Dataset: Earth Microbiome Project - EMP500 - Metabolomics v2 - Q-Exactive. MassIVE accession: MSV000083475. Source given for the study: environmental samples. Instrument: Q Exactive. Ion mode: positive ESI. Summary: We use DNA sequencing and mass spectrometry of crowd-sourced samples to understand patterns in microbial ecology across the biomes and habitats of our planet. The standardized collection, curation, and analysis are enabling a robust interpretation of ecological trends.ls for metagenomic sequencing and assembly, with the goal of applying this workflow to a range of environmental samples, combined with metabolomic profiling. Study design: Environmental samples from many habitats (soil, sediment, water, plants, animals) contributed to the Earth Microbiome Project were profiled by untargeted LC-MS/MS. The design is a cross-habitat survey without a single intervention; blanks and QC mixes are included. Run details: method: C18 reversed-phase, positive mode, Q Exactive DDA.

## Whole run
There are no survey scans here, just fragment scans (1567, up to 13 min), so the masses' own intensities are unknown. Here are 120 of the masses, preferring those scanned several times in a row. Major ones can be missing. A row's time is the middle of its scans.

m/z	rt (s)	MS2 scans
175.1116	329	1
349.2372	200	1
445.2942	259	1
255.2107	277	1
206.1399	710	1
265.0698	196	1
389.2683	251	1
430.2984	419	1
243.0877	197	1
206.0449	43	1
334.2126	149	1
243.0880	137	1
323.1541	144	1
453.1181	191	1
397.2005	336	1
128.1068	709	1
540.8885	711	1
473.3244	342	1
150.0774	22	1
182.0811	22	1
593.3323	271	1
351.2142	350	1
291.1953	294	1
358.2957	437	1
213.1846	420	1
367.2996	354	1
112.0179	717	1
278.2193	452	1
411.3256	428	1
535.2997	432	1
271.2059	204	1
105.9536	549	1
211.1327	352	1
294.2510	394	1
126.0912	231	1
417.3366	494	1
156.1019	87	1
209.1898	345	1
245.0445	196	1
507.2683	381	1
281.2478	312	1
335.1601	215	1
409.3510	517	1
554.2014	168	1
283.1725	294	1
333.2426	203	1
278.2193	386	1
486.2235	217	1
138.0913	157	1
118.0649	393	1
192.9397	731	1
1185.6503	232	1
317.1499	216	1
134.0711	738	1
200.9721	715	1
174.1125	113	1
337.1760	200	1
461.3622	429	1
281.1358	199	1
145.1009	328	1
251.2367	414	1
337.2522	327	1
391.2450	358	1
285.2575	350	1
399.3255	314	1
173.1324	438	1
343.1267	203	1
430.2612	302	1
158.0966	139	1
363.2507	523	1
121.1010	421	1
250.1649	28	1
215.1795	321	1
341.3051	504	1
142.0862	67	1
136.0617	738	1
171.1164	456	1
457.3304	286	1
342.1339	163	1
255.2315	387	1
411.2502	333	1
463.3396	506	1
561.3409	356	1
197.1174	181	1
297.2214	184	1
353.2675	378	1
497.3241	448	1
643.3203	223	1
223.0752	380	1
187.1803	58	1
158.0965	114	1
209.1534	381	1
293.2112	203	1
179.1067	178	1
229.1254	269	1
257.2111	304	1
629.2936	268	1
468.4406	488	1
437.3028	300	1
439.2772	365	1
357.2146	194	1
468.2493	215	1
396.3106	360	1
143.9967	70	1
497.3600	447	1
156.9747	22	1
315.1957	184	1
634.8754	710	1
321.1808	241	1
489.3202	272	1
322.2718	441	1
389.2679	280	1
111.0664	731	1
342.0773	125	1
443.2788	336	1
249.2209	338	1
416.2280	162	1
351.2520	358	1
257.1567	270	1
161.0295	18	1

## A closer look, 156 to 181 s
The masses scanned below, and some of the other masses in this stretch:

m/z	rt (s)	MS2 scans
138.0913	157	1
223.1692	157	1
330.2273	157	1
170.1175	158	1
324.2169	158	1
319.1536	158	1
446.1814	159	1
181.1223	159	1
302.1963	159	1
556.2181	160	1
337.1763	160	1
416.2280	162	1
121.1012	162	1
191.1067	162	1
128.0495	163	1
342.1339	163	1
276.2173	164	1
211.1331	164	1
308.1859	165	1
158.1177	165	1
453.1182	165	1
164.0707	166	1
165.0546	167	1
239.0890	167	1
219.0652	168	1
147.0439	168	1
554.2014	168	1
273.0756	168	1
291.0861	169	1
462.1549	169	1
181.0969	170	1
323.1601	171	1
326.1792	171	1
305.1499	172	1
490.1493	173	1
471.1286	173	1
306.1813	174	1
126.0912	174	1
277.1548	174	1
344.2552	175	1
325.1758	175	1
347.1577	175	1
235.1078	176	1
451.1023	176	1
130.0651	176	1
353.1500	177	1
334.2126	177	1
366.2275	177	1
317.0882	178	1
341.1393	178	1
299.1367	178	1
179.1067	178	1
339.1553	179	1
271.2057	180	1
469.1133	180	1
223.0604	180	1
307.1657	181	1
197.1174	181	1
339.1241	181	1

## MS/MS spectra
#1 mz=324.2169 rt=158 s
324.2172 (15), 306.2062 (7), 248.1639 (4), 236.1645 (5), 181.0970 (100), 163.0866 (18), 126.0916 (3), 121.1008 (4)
Composition C18H30NO4+; not identified further. This scan alone may not settle the call. Much of the strong signal is not assigned to this ion.

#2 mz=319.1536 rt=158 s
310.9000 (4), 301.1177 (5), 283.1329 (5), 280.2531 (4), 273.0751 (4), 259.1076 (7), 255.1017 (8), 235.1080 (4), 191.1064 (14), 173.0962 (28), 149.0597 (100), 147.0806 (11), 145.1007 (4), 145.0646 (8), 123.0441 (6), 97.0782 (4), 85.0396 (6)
Best ion formula, uncertain: C18H23O5+. Estimated probability 0.70.
Assigned peaks:
  123.0441 C7H7O2+
  145.0646 C10H9O+
  147.0806 C10H11O+
  149.0597 C9H9O2+
  173.0962 C12H13O+
  191.1064 C12H15O2+
  255.1017 C16H15O3+
  283.1329 C18H19O3+ loss of 2 H2O

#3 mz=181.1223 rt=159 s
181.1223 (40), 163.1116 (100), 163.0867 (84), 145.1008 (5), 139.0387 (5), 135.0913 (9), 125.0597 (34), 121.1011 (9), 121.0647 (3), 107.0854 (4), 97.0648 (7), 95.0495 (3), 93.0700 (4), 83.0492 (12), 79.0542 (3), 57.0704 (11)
C11H17O2+; most likely C11H16O2 as [M+H]+. No structure assigned. Estimated probability 0.90.
Candidates for C11H16O2 [M+H]+, with the chance of each:
  3-methyl-1-(7-oxabicyclo[2.2.1]heptan-2-yl)but-2-en-1-one, CC(C)=CC(=O)C1CC2CCC1O2: 8%
  2,2-dimethyl-5,6,7,8-tetrahydro-3H-chromen-4-one, CC1(C)CC(=O)C2=C(CCCC2)O1: 6%
  CC(C)=CC(=O)CC1CCCC1=O (in silico): 3%
  something else: 83%
Assigned peaks:
  57.0704 C4H9+
  83.0492 C5H7O+ loss of C6H10O
  97.0648 C6H9O+ loss of C5H8O
  107.0854 C8H11+ loss of C3H6O2
  125.0597 C7H9O2+ loss of C4H8
  145.1008 C11H13+ loss of 2 H2O
  163.1116 C11H15O+ loss of H2O
  181.1223 precursor

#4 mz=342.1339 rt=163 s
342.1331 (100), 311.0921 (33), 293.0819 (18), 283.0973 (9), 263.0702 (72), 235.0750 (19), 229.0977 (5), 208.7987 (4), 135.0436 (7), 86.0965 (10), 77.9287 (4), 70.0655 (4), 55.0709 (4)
C19H20NO5+; most likely C19H19NO5 as [M+H]+. No structure assigned. Estimated probability 0.91.
Assigned peaks:
  70.0655 C4H8N+
  86.0965 C5H12N+
  135.0436 C8H7O2+
  235.0750 C16H11O2+
  263.0702 C17H11O3+
  311.0921 C18H15O5+ loss of CH5N
  342.1331 precursor

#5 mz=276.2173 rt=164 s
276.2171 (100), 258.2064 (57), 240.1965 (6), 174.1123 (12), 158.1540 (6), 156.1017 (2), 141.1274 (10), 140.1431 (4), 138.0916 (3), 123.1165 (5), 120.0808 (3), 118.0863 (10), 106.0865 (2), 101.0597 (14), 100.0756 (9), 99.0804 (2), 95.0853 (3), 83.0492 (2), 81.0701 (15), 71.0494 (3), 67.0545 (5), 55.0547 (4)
C14H30NO4+; most likely C14H29NO4 as [M+H]+. No structure assigned. Estimated probability 0.95.
Assigned peaks:
  55.0547 C4H7+
  67.0545 C5H7+
  71.0494 C4H7O+
  81.0701 C6H9+
  83.0492 C5H7O+
  95.0853 C7H11+
  100.0756 C5H10NO+
  101.0597 C5H9O2+
  118.0863 C5H12NO2+
  120.0808 C8H10N+
  123.1165 C9H15+
  138.0916 C8H12NO+
  140.1431 C9H18N+
  141.1274 C9H17O+
  158.1540 C9H20NO+
  174.1123 C8H16NO3+
  240.1965 C14H26NO2+ loss of 2 H2O
  258.2064 C14H28NO3+ loss of H2O
  276.2171 precursor

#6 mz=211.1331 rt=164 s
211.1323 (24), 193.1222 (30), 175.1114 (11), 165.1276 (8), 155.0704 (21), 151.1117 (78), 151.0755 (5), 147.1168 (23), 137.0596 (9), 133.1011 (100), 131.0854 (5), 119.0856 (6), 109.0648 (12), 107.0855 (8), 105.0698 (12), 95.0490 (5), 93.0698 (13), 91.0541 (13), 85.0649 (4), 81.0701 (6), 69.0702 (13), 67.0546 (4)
C12H18O3, seen as [M+H]+. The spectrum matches Jasmonic acid, C(=CCC1C(=O)CCC1CC(=O)O)CC (MSI level 2). Stereochemistry is not determined.
Assigned peaks:
  67.0546 C5H7+
  69.0702 C5H9+ from *CC=CCC
  81.0701 C6H9+
  85.0649 C5H9O+
  91.0541 C7H7+
  93.0698 C7H9+
  95.0490 C6H7O+
  105.0698 C8H9+
  107.0855 C8H11+
  109.0648 C7H9O+
  119.0856 C9H11+ loss of C3H8O3
  131.0854 C10H11+
  133.1011 C10H13+ loss of C2H6O3
  137.0596 C8H9O2+ loss of C4H10O
  147.1168 C11H15+ loss of CH2O2 + H2O
  151.0755 C9H11O2+ loss of C3H8O
  151.1117 C10H15O+ from *C1CCC(=O)C1CC=CCC
  155.0704 C8H11O3+ from *CC1C(=O)CCC1CC(=O)O
  165.1276 C11H17O+ loss of CH2O2
  175.1114 C12H15O+ loss of 2 H2O
  193.1222 C12H17O2+ loss of H2O
  211.1323 precursor

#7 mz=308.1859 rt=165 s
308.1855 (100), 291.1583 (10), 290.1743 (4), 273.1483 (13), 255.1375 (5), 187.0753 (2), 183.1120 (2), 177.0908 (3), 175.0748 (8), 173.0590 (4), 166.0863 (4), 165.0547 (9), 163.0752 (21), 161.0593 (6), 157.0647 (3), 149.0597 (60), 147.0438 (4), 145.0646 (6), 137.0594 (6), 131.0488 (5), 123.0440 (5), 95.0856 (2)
Composition C17H26NO4+; not identified further. Estimated probability 0.99.
Assigned peaks:
  123.0440 C7H7O2+
  131.0488 C9H7O+
  137.0594 C8H9O2+
  145.0646 C10H9O+
  147.0438 C9H7O2+
  149.0597 C9H9O2+
  157.0647 C11H9O+
  161.0593 C10H9O2+
  163.0752 C10H11O2+
  165.0547 C9H9O3+
  166.0863 C9H12NO2+
  175.0748 C11H11O2+
  177.0908 C11H13O2+
  255.1375 C17H19O2+ loss of 2 H2O + NH3
  273.1483 C17H21O3+ loss of H2O + NH3
  290.1743 C17H24NO3+ loss of H2O
  291.1583 C17H23O4+ loss of NH3
  308.1855 precursor

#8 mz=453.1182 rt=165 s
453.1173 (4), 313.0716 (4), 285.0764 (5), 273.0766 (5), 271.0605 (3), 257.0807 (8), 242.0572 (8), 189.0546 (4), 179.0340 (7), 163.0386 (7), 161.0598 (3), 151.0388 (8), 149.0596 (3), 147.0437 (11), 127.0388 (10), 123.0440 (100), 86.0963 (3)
C24H21O9+; most likely C24H20O9 as [M+H]+. No structure assigned. Estimated probability 0.96. Likely class: Flavonoids.
Candidates for C24H20O9 [M+H]+, with the chance of each:
  Cinchonain-Ib, O=C1CC(c2ccc(O)c(O)c2)c2c(cc(O)c3c2OC(c2ccc(O)c(O)c2)C(O)C3)O1: 23%
  O=C(C=Cc1ccc(O)c(O)c1)OC1Cc2c(O)cc(O)cc2OC1c1ccc(O)c(O)c1: 5%
  cinchonain Id, O=C1CC(c2ccc(O)c(O)c2)c2c(O)cc3c(c2O1)CC(O)C(c1ccc(O)c(O)c1)O3: 3%
  something else: 69%
Assigned peaks:
  123.0440 C7H7O2+
  127.0388 C6H7O3+
  147.0437 C9H7O2+
  151.0388 C8H7O3+
  163.0386 C9H7O3+
  179.0340 C9H7O4+
  189.0546 C11H9O3+
  257.0807 C15H13O4+
  285.0764 C16H13O5+
  453.1173 precursor

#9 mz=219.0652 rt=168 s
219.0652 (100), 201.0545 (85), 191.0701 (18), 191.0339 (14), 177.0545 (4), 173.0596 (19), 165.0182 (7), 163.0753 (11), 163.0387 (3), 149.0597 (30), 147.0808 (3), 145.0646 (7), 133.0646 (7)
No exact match. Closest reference: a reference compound, Cc1oc(=O)c2c(O)cc(O)c(C=O)c2c1C ([M+H]+ 235.0601), shifted by -15.9949 (-O). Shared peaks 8, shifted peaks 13. Formula C12H10O4, [M+H]+. Reads as one oxygen fewer (a deoxy form). The scaffold is a hypothesis.
Assigned peaks:
  133.0646 C9H9O+ loss of C3H2O3
  145.0646 C10H9O+ loss of C2H2O3
  147.0808 C10H11O+ loss of C2O3
  149.0597 C9H9O2+ loss of C3H2O2
  163.0387 C9H7O3+ loss of C3H4O
  163.0753 C10H11O2+ loss of C2O2
  173.0596 C11H9O2+ loss of CH2O2
  177.0545 C10H9O3+ loss of C2H2O
  191.0339 C10H7O4+ loss of C2H4
  191.0701 C11H11O3+ loss of CO
  201.0545 C12H9O3+ loss of H2O
  219.0652 precursor

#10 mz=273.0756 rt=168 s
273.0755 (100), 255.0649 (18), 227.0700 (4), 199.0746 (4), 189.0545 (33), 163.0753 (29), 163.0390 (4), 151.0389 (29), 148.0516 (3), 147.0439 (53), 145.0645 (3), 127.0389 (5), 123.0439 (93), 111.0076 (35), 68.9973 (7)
Composition C15H13O5+; not identified further. Estimated probability 1.00.
Assigned peaks:
  68.9973 C3HO2+
  111.0076 C5H3O3+
  123.0439 C7H7O2+
  127.0389 C6H7O3+
  147.0439 C9H7O2+
  151.0389 C8H7O3+
  163.0390 C9H7O3+
  189.0545 C11H9O3+ loss of C4H4O2
  199.0746 C13H11O2+ loss of C2H2O3
  227.0700 C14H11O3+ loss of CH2O2
  255.0649 C15H11O4+ loss of H2O
  273.0755 precursor

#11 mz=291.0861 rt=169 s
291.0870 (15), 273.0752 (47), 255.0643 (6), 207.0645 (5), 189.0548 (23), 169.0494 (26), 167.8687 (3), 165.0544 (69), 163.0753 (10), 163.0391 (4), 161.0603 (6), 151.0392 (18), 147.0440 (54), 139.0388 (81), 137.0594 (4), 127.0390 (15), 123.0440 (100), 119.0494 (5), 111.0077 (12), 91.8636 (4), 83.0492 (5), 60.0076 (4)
Formula C15H14O6, ion [M+H]+. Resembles epicatechin (Oc1cc(O)c2c(c1)OC(c1ccc(O)c(O)c1)C(O)C2) but not peak for peak; possibly an isomer. Ambiguous: 3`,4,4`,5,7-Pentahydroxyflavan (Oc1cc(O)c2c(c1)OC(c1ccc(O)c(O)c1)CC2O) fits too. Compound class: Phenylpropanoids and polyketides / Flavonoids.
Assigned peaks:
  119.0494 C8H7O+
  123.0440 C7H7O2+
  127.0390 C6H7O3+
  137.0594 C8H9O2+
  139.0388 C7H7O3+
  147.0440 C9H7O2+
  151.0392 C8H7O3+
  161.0603 C10H9O2+
  163.0391 C9H7O3+
  165.0544 C9H9O3+
  169.0494 C8H9O4+
  189.0548 C11H9O3+
  207.0645 C11H11O4+ loss of C4H4O2
  273.0752 C15H13O5+ loss of H2O
  291.0870 precursor

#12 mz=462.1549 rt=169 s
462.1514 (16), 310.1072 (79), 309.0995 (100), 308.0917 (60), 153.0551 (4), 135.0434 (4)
Candidate ion formulas, none certain: C21H29NNaO7S+ 0.21.

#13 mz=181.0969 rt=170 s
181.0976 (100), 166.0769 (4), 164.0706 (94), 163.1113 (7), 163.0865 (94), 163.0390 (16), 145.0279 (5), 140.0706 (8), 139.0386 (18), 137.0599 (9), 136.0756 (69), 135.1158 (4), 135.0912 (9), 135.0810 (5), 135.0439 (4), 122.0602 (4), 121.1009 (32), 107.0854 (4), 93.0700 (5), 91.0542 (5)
Composition C9H13N2O2+; not identified further. Estimated probability 1.00.
Assigned peaks:
  91.0542 C7H7+ loss of C2H6N2O2
  93.0700 C7H9+ loss of C2H4N2O2
  107.0854 C8H11+ loss of CH2N2O2
  122.0602 C7H8NO+ loss of C2H5NO
  135.0439 C8H7O2+ loss of CH6N2
  135.0912 C8H11N2+ loss of CH2O2
  136.0756 C8H10NO+ loss of CH3NO
  137.0599 C8H9O2+ loss of CH4N2
  140.0706 C7H10NO2+ loss of C2H3N
  163.0865 C9H11N2O+ loss of H2O
  164.0706 C9H10NO2+ loss of NH3
  181.0976 precursor

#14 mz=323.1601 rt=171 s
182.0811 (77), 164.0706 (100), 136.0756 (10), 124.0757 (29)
Best ion formula, uncertain: C16H23N2O5+. Estimated probability 0.51.
Assigned peaks:
  124.0757 C7H10NO+
  136.0756 C8H10NO+
  164.0706 C9H10NO2+
  182.0811 C9H12NO3+

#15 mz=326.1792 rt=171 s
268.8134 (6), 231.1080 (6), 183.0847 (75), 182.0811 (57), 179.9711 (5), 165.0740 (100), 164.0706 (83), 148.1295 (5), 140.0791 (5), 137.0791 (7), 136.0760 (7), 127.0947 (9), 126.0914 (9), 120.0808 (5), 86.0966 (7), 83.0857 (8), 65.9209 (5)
By mass alone: 136.0760 C8H10NO+, 126.0914 C7H12NO+, 120.0808 C8H10N+, 86.0966 C5H12N+, 83.0857 C6H11+.

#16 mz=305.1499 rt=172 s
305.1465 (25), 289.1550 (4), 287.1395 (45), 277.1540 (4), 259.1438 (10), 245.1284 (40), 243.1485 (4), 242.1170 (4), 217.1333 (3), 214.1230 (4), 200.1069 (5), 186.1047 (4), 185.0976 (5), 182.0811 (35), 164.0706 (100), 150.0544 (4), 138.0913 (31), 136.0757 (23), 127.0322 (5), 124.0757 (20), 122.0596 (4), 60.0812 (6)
Composition C16H21N2O4+; not identified further. Estimated probability 0.99.
Assigned peaks:
  60.0812 C3H10N+
  124.0757 C7H10NO+
  136.0757 C8H10NO+
  138.0913 C8H12NO+
  164.0706 C9H10NO2+
  182.0811 C9H12NO3+
  200.1069 C13H14NO+
  245.1284 C14H17N2O2+ loss of C2H4O2
  259.1438 C15H19N2O2+ loss of CH2O2
  287.1395 C16H19N2O3+ loss of H2O
  305.1465 precursor

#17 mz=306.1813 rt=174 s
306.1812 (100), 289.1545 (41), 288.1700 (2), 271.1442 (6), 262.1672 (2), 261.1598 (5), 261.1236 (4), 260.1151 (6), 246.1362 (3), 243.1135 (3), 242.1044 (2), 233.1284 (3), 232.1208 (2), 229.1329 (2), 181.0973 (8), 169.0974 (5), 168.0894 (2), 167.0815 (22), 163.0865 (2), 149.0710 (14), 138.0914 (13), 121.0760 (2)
Best ion formula, uncertain: C16H24N3O3+. Estimated probability 0.86.
Assigned peaks:
  138.0914 C8H12NO+
  149.0710 C8H9N2O+
  163.0865 C9H11N2O+
  167.0815 C8H11N2O2+
  169.0974 C8H13N2O2+
  181.0973 C9H13N2O2+
  229.1329 C14H17N2O+ loss of C2H7NO2
  233.1284 C13H17N2O2+ loss of C3H7NO
  243.1135 C14H15N2O2+
  260.1151 C14H16N2O3+•
  261.1236 C14H17N2O3+ loss of C2H7N
  261.1598 C15H21N2O2+ loss of CH3NO
  271.1442 C16H19N2O2+ loss of H2O + NH3
  288.1700 C16H22N3O2+ loss of H2O
  289.1545 C16H21N2O3+ loss of NH3
  306.1812 precursor

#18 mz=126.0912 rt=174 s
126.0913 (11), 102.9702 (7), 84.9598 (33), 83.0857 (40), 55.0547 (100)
Composition C7H12NO+; not identified further. Estimated probability 1.00. Likely class: Organonitrogen compounds.
Assigned peaks:
  55.0547 C4H7+ loss of C3H5NO
  83.0857 C6H11+ loss of HNCO
  126.0913 precursor

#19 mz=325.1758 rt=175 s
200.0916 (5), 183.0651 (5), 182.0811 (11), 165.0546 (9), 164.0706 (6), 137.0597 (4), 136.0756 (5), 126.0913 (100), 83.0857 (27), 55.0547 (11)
Best ion formula, uncertain: C16H25N2O5+. Estimated probability 0.58.
Assigned peaks:
  55.0547 C4H7+
  83.0857 C6H11+
  126.0913 C7H12NO+
  136.0756 C8H10NO+
  164.0706 C9H10NO2+
  165.0546 C9H9O3+
  182.0811 C9H12NO3+
  183.0651 C9H11O4+
  200.0916 C9H14NO4+

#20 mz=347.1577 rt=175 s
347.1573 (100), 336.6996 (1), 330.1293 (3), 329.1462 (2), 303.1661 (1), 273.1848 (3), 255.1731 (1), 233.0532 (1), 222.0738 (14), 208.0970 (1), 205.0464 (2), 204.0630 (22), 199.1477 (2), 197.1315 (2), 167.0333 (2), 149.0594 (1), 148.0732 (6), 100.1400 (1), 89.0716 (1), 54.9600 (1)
C16H24N2NaO5+; most likely C16H24N2O5 as [M+Na]+. No structure assigned. Estimated probability 0.91.
Assigned peaks:
  89.0716 C3H9N2O+
  148.0732 C7H11NNaO+
  149.0594 C9H9O2+
  167.0333 C8H7O4+
  197.1315 C15H17+
  199.1477 C15H19+
  204.0630 C9H11NNaO3+
  205.0464 C9H10NaO4+
  208.0970 C11H14NO3+
  222.0738 C9H13NNaO4+
  233.0532 C9H10N2NaO4+
  329.1462 C16H22N2NaO4+ loss of H2O
  347.1573 precursor

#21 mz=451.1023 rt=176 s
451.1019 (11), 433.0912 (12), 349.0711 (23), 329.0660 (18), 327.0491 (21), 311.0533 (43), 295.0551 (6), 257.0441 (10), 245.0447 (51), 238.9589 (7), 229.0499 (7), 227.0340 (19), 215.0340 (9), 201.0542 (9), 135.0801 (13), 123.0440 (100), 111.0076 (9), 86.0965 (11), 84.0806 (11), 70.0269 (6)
Neutral losses: H2O to 433.0912. By mass alone: 135.0801 C9H11O+, 123.0440 C7H7O2+, 111.0076 C5H3O3+, 86.0965 C5H12N+, 84.0806 C5H10N+.

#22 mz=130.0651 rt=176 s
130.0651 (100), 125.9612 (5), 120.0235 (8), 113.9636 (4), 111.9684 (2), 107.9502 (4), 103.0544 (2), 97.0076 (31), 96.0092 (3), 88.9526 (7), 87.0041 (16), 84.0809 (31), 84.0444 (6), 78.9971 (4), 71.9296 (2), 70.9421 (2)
Best ion formula, uncertain: C9H8N+.

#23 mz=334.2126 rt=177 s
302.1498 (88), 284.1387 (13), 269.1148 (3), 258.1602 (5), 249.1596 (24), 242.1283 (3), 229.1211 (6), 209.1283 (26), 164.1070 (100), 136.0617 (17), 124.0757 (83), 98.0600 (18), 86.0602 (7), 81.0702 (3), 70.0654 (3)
C18H28N3O3+; most likely C18H27N3O3 as [M+H]+. No structure assigned. Estimated probability 0.87.
Candidates for C18H27N3O3 [M+H]+, with the chance of each:
  O=C1CCCN1C=CCC(CCN1CCCC1=O)N1CCCC1=O (in silico): 7%
  O=C1CCCN1C1CC(N2CCCC2=O)CC(N2CCCC2=O)C1 (in silico): 3%
  something else: 90%
Assigned peaks:
  86.0602 C4H8NO+
  98.0600 C5H8NO+
  124.0757 C7H10NO+
  164.1070 C10H14NO+
  209.1283 C11H17N2O2+
  249.1596 C14H21N2O2+ loss of C4H7NO
  258.1602 C15H20N3O+ loss of C3H8O2

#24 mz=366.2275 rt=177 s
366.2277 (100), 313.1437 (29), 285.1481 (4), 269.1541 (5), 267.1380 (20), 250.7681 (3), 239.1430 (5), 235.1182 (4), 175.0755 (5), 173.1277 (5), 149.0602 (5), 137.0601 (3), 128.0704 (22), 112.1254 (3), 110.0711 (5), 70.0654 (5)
Best ion formula, uncertain: C20H32NO5+. This ion alone may not settle the call. Estimated probability 0.62.
Assigned peaks:
  137.0601 C8H9O2+
  149.0602 C9H9O2+
  175.0755 C11H11O2+
  239.1430 C17H19O+
  267.1380 C18H19O2+
  269.1541 C18H21O2+
  285.1481 C18H21O3+
  366.2277 precursor

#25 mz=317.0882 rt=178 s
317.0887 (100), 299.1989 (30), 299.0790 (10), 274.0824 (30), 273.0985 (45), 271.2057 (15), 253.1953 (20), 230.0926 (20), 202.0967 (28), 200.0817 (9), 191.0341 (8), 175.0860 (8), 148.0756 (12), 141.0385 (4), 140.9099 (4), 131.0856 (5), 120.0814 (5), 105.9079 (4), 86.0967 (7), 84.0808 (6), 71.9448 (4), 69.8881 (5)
C14H13N4O5+; most likely C14H12N4O5 as [M+H]+. No structure assigned. Estimated probability 0.82.
Assigned peaks:
  120.0814 C8H10N+
  131.0856 C10H11+
  148.0756 C9H10NO+
  175.0860 C10H11N2O+
  191.0341 C10H7O4+
  200.0817 C11H10N3O+
  202.0967 C11H12N3O+
  230.0926 C12H12N3O2+ loss of C2HNO3
  273.0985 C13H13N4O3+ loss of CO2
  274.0824 C13H12N3O4+ loss of HNCO
  317.0887 precursor

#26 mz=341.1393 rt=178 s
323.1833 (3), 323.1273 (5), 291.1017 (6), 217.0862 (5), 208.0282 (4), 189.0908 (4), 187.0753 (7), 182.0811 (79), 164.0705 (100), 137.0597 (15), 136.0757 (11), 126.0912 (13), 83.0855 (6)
By mass alone: 137.0597 C8H9O2+, 136.0757 C8H10NO+, 126.0912 C7H12NO+, 83.0855 C6H11+.

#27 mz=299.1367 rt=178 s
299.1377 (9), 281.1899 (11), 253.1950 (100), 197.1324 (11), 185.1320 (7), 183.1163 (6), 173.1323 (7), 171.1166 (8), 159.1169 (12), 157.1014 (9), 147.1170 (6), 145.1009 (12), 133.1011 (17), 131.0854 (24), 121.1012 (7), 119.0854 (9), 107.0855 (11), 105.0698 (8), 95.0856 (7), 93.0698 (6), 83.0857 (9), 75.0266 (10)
Best ion formula, uncertain: C15H20N2NaO3+. This ion alone may not settle the call.

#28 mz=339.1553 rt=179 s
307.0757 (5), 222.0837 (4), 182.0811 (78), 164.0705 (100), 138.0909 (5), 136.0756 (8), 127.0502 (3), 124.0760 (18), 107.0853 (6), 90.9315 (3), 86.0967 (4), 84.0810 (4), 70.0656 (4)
Best ion formula, uncertain: C16H23N2O6+. This scan alone may not settle the call. Estimated probability 0.62.
Assigned peaks:
  70.0656 C4H8N+
  86.0967 C5H12N+
  107.0853 C8H11+
  124.0760 C7H10NO+
  136.0756 C8H10NO+
  138.0909 C8H12NO+
  164.0705 C9H10NO2+
  182.0811 C9H12NO3+

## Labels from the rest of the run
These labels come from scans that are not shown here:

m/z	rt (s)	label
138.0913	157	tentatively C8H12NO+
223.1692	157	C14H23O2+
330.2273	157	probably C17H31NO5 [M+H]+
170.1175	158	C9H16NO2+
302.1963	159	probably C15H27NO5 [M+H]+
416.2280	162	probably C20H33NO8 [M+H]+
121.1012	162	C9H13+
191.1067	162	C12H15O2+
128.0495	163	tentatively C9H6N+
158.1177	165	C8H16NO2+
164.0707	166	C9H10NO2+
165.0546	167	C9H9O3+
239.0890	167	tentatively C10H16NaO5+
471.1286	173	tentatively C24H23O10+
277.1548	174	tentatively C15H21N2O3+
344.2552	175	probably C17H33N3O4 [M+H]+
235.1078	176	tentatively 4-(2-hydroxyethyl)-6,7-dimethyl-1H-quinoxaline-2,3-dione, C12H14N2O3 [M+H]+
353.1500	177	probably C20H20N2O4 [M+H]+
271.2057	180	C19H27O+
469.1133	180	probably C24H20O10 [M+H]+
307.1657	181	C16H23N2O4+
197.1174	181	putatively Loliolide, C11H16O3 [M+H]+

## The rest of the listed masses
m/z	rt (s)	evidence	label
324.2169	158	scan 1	probably C18H30NO4+ (the spectrum may be mixed)
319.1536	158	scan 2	tentatively C18H23O5+
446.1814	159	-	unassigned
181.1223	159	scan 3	probably C11H16O2 [M+H]+
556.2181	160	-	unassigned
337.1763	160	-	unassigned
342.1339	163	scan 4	probably C19H19NO5 [M+H]+
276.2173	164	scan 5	probably C14H29NO4 [M+H]+
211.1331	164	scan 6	putatively Jasmonic acid, C12H18O3 [M+H]+
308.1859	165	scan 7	C17H26NO4+
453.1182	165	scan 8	probably C24H20O9 [M+H]+
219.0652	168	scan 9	probably C12H10O4 [M+H]+
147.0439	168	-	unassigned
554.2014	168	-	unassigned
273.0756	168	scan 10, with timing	probably [M+H-H2O]+ of the molecule that gives 291.0861 (tentatively epicatechin or an isomer)
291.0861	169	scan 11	tentatively epicatechin or an isomer, C15H14O6 [M+H]+
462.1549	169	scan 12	unassigned
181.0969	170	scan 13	C9H13N2O2+
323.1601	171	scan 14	tentatively C16H23N2O5+
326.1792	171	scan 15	unassigned
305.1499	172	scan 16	C16H21N2O4+
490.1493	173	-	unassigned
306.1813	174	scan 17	tentatively C16H24N3O3+
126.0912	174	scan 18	C7H12NO+
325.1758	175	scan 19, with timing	probably [M+H]+ of the molecule that gives 347.1577 (C16H24N2O5)
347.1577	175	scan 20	probably C16H24N2O5 [M+Na]+
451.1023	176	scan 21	unassigned
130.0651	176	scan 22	tentatively C9H8N+
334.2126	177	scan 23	probably C18H27N3O3 [M+H]+
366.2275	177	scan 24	tentatively C20H32NO5+
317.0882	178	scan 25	probably C14H12N4O5 [M+H]+
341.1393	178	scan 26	unassigned
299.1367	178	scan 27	tentatively C15H20N2NaO3+
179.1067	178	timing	probably [M+H-H2O]+ of the molecule that gives 197.1174 (putatively Loliolide)
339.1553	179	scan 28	tentatively C16H23N2O6+
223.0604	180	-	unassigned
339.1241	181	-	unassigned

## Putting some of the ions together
- At 169 s, 2 masses probably come from one molecule, tentatively epicatechin or an isomer (C15H14O6): 291.0861 [M+H]+ and 273.0756 [M+H-H2O]+.
- At 175 s, 2 masses probably come from one molecule, C16H24N2O5: 347.1577 [M+Na]+ and 325.1758 [M+H]+.
- At 181 s, 2 masses probably come from one molecule, putatively Loliolide (C11H16O3): 197.1174 [M+H]+ and 179.1067 [M+H-H2O]+.